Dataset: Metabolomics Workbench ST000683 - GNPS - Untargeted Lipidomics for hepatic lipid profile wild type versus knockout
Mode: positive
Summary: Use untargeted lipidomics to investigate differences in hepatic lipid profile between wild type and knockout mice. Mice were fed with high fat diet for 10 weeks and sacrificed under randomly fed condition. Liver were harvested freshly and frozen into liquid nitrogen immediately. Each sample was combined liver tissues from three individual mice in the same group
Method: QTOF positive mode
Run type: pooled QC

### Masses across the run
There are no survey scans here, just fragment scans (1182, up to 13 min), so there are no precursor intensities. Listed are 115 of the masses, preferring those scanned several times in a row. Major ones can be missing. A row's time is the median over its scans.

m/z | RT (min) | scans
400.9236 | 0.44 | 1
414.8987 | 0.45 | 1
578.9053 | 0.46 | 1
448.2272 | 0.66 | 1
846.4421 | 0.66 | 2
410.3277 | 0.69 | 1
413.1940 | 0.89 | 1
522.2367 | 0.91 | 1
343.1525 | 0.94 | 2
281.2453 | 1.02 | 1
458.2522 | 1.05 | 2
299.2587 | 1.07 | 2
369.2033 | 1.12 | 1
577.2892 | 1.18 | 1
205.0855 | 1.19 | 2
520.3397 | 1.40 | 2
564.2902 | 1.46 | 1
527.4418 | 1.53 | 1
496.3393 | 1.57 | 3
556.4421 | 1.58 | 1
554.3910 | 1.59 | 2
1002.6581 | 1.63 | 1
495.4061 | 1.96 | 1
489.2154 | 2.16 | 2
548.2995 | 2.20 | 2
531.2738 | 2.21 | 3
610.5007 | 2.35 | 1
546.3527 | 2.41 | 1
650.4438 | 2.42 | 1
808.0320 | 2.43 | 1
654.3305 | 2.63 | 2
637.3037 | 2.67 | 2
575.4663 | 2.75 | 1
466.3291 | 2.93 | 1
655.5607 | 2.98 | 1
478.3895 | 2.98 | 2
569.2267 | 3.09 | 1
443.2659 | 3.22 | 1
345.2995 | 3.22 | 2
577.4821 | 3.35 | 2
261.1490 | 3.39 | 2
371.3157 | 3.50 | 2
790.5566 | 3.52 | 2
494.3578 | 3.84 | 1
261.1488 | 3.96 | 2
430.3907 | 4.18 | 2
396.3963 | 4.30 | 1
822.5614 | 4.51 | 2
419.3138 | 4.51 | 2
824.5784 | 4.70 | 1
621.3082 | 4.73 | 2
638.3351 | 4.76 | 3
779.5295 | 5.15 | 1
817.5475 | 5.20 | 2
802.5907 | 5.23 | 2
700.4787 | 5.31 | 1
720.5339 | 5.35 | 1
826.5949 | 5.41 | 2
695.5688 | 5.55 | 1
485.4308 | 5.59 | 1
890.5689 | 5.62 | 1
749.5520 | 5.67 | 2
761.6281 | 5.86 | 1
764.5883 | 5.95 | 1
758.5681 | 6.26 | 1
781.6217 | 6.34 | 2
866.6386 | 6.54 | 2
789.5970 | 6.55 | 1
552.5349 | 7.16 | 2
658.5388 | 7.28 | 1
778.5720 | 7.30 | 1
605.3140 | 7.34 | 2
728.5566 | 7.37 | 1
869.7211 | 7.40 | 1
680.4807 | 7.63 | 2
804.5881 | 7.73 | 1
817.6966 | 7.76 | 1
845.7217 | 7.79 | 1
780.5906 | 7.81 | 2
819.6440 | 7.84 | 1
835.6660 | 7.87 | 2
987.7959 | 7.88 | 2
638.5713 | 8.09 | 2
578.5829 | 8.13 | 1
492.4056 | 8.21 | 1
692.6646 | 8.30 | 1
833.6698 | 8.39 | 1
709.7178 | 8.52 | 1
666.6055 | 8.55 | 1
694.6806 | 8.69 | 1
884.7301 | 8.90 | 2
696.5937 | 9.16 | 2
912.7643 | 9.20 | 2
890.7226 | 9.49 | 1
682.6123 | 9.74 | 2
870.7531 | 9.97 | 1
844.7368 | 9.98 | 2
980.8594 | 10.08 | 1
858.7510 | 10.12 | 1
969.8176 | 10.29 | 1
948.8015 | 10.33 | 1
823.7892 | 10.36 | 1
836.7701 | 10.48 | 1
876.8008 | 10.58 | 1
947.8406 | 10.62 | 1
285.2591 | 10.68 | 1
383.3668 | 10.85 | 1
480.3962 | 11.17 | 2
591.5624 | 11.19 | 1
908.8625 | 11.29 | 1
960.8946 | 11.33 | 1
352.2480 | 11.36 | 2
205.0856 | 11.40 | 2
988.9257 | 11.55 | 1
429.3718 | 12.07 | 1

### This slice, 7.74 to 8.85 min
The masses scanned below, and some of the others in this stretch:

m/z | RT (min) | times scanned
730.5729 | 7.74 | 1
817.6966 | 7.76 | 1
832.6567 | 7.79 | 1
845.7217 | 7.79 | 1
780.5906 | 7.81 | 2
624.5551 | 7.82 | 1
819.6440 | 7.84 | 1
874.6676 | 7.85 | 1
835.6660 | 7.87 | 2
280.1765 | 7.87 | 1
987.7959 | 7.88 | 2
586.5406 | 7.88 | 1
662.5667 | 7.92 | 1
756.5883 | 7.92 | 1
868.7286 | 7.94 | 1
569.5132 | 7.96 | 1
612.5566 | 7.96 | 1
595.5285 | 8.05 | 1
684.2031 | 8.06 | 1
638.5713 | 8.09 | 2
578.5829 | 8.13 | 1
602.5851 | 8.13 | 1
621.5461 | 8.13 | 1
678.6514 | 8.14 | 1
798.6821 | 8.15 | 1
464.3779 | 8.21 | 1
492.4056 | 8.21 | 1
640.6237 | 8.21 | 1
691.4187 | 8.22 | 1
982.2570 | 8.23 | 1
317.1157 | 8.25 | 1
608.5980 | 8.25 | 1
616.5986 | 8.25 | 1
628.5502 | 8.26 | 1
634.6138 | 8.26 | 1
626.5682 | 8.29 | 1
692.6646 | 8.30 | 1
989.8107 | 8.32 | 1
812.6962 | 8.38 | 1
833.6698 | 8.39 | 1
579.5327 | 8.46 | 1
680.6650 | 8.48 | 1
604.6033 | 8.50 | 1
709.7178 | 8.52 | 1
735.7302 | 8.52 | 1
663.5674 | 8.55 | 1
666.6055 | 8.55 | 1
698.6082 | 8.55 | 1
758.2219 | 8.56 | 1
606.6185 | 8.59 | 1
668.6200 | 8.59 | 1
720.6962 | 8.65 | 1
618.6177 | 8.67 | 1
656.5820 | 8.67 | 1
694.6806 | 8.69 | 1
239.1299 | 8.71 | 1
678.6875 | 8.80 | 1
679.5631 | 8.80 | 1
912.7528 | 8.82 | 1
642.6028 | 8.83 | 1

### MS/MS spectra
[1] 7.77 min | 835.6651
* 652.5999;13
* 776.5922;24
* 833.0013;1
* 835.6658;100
Likely the lipid SM 42:2;O2 (C47H93N2O6P, [M+Na]+).
Peak formulas, by exact mass:
  835.6658 C47H93N2NaO6P+ (precursor)
  776.5922 C44H84NNaO6P+

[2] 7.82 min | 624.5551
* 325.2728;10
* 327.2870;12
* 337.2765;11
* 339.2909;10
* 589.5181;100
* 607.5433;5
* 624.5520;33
Best ion formula, uncertain: C38H74NO5+.
Peak formulas, by exact mass:
  624.5520 C38H74NO5+ (precursor)
  589.5181 C38H69O4+
  339.2909 C21H39O3+
  337.2765 C24H35N+•
  325.2728 C20H37O3+

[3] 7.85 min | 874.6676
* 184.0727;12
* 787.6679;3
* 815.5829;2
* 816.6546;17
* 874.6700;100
Best ion formula, uncertain: C52H93NO7P+.

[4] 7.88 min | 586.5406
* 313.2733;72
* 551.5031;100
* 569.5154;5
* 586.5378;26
diacylglycerol; DG 16:0_16:0; C35H68O5; [M+NH4]+.
Peak formulas, by exact mass:
  586.5378 C35H72NO5+ (precursor)
  569.5154 C35H69O5+
  551.5031 C35H67O4+
  313.2733 C19H37O3+

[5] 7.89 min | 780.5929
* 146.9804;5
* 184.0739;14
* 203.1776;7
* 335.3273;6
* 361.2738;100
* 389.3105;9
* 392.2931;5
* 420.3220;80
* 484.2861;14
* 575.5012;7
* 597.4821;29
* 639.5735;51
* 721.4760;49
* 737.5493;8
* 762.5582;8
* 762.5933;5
The ion is C45H83NO7P+. Likely class: Glycerophospholipids.
Peak formulas, by exact mass:
  737.5493 C43H78O7P+
  639.5735 C43H75O3+
  597.4821 C32H70O7P+
  575.5012 C37H67O4+
  420.3220 C22H47NO4P+
  361.2738 C23H37O3+
  184.0739 C5H15NO4P+

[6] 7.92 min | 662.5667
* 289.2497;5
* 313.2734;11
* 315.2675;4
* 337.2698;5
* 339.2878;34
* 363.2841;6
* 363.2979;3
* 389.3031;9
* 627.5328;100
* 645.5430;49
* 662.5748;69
Ion C41H76NO5+, likely [M+NH4]+ of C41H72O5; structure open. Likely class: Glycerolipids.
Peak formulas, by exact mass:
  662.5748 C41H76NO5+ (precursor)
  645.5430 C41H73O5+
  627.5328 C41H71O4+
  389.3031 C25H41O3+
  339.2878 C21H39O3+
  315.2675 C22H35O+
  313.2734 C19H37O3+

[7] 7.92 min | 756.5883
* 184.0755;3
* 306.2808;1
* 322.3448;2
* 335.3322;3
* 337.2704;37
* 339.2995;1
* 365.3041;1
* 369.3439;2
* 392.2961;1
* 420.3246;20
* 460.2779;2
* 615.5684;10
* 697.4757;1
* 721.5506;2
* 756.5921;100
The ion is C43H83NO7P+.

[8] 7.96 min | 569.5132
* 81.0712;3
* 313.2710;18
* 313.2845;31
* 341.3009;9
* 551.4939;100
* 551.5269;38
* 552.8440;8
Elutes with scan 4, and the two masses fit one molecule, C35H68O5, as [M+NH4]+ there and [M+H]+ here. So this ion is probably C35H69O5+.

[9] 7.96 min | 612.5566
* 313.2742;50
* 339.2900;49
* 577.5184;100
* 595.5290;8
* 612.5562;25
diacylglycerol; DG 16:0_18:1; C37H70O5; [M+NH4]+. Chain lengths come from the fragments; sn-positions and double-bond positions are open.
Peak formulas, by exact mass:
  612.5562 C37H74NO5+ (precursor)
  595.5290 C37H71O5+
  577.5184 C37H69O4+
  339.2900 C21H39O3+
  313.2742 C19H37O3+

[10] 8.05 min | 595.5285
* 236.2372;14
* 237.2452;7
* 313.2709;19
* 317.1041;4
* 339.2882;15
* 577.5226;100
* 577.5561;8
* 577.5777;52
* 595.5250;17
Ion C37H71O5+, likely [M+H]+ of C37H70O5; structure open. Likely class: Glycerolipids.
Peak formulas, by exact mass:
  595.5250 C37H71O5+ (precursor)
  577.5226 C37H69O4+
  339.2882 C21H39O3+

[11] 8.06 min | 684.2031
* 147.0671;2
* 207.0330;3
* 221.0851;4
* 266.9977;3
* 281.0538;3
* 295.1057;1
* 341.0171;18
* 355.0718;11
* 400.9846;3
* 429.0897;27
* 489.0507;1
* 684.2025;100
Reads as siloxane background ion.

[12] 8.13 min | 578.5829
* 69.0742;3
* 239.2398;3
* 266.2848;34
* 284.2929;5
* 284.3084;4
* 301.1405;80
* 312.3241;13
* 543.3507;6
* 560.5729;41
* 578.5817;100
Best ion formula, uncertain: C38H76NO2+. This scan alone may not settle the call.

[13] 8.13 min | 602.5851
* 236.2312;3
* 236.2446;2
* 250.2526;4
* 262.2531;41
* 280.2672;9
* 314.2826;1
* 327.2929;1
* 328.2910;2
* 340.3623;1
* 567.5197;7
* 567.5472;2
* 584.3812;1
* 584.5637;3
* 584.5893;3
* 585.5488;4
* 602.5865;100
A weak lead: Cer 40:2;O2, C40H77NO3, [M+H-H2O]+.
Peak formulas, by exact mass:
  602.5865 C40H76NO2+ (precursor)
  567.5472 C40H71O+
  262.2531 C18H32N+
  250.2526 C17H32N+

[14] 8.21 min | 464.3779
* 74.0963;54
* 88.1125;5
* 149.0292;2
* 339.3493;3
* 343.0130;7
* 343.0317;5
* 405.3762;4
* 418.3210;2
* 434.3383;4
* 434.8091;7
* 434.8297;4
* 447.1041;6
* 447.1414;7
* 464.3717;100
Small ions: 88.1125 C5H14N+, 74.0963 C4H12N+. No confident formula. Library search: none.

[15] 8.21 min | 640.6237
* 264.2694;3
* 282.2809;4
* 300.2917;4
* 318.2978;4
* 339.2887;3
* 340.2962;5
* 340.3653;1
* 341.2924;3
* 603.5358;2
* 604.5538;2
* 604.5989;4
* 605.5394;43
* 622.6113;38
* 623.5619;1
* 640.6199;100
The ion is C40H82NO4+. Likely class: Sphingolipids.
Peak formulas, by exact mass:
  640.6199 C40H82NO4+ (precursor)
  622.6113 C40H80NO3+
  339.2887 C21H39O3+
  300.2917 C18H38NO2+
  282.2809 C18H36NO+
  264.2694 C18H34N+

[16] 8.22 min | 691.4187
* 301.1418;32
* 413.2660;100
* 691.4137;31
Best ion formula, uncertain: C40H60NaO8+.
Peak formulas, by exact mass:
  691.4137 C40H60NaO8+ (precursor)
  413.2660 C24H38NaO4+

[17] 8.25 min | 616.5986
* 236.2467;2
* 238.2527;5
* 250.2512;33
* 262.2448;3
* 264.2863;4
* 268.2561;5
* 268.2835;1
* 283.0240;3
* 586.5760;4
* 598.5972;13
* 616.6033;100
Best ion formula, uncertain: C41H78NO2+. This scan alone may not settle the call.

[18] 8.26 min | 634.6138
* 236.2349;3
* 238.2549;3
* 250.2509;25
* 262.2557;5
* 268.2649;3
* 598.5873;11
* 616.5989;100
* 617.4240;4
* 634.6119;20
The ion is C41H80NO3+. This scan alone may not settle the call.

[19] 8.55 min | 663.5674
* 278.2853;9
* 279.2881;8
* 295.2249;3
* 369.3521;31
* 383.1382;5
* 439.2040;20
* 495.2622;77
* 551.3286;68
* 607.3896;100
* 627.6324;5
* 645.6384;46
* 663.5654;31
Best ion formula, uncertain: C45H75O3+. This scan alone may not settle the call.

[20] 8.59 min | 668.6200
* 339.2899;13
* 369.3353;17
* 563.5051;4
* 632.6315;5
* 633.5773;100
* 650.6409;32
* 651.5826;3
The ion is C41H82NO5+. This scan alone may not settle the call.

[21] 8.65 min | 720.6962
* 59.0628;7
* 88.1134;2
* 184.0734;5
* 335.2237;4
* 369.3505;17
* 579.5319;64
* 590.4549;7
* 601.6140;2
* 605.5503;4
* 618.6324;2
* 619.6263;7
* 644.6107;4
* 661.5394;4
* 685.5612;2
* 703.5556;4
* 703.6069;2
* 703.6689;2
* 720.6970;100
Formula candidates: C45H90N3O3+, score 0.37. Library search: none.

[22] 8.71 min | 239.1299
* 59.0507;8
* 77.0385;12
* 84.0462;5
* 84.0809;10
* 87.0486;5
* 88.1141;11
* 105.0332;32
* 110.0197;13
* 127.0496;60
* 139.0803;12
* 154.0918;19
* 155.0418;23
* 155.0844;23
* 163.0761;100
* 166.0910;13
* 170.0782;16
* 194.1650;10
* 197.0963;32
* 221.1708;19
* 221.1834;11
Small ions: 84.0809 C5H10N+, 77.0385 C6H5+. No confident formula. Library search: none.

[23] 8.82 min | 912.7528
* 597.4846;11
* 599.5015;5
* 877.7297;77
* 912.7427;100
Best ion formula, uncertain: C57H100NO7+. What was isolated is the M+2 isotope of that ion.

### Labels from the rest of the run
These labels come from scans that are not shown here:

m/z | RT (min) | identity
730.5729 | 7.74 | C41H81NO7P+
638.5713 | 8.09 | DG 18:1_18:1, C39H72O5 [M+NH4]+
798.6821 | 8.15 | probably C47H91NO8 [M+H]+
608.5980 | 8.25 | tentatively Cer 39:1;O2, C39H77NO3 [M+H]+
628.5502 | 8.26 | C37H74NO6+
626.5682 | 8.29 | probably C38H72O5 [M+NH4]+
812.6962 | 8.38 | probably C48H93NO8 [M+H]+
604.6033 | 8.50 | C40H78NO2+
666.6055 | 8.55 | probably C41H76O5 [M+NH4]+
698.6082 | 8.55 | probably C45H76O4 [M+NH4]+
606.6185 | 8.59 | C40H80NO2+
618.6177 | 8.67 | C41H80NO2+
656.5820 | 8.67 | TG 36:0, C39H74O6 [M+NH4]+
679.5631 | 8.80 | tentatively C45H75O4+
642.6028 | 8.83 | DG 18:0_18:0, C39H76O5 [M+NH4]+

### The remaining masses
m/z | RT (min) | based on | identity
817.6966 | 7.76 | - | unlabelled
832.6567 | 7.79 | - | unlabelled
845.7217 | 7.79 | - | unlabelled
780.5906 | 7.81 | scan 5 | C45H83NO7P+
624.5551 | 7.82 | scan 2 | tentatively C38H74NO5+
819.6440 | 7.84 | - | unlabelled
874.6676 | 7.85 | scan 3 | tentatively C52H93NO7P+
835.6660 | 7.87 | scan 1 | likely SM 42:2;O2, C47H93N2O6P [M+Na]+
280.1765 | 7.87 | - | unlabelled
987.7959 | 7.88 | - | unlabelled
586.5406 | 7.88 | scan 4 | DG 16:0_16:0, C35H68O5 [M+NH4]+
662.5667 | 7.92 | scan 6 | probably C41H72O5 [M+NH4]+
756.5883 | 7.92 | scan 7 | probably C43H83NO7P+
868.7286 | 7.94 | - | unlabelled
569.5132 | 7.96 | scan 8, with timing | probably [M+H]+ of the molecule that gives 586.5406 (DG 16:0_16:0)
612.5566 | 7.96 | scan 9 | DG 16:0_18:1, C37H70O5 [M+NH4]+
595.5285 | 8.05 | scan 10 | probably C37H70O5 [M+H]+
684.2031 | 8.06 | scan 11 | probably a siloxane background ion
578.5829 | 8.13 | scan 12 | tentatively C38H76NO2+
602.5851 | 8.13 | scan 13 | tentatively Cer 40:2;O2, C40H77NO3 [M+H-H2O]+
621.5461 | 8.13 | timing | probably [M+H]+ of the molecule that gives 638.5713 (DG 18:1_18:1)
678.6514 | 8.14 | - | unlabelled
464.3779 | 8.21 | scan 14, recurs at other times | unlabelled (perhaps background, or a peak's tail)
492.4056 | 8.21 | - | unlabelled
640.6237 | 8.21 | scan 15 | C40H82NO4+
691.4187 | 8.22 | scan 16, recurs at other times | tentatively C40H60NaO8+ (perhaps background, or a peak's tail)
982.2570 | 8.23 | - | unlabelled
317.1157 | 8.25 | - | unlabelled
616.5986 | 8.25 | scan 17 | tentatively C41H78NO2+
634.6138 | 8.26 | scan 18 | probably C41H80NO3+
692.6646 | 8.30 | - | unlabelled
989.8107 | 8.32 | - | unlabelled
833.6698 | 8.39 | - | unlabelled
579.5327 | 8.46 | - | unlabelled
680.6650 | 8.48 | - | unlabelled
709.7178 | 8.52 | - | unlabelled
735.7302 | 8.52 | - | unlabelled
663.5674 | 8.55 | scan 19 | tentatively C45H75O3+
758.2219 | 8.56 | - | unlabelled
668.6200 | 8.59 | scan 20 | probably C41H82NO5+
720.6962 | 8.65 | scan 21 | unlabelled
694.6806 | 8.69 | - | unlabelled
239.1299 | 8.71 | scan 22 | unlabelled
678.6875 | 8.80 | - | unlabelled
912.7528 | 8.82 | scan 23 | perhaps an isotope peak of C57H100NO7+

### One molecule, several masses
- At 7.88 min, 2 masses probably come from one molecule, DG 16:0_16:0 (C35H68O5): 586.5406 [M+NH4]+ and 569.5132 [M+H]+.
- At 8.09 min, 2 masses probably come from one molecule, DG 18:1_18:1 (C39H72O5): 638.5713 [M+NH4]+ and 621.5461 [M+H]+.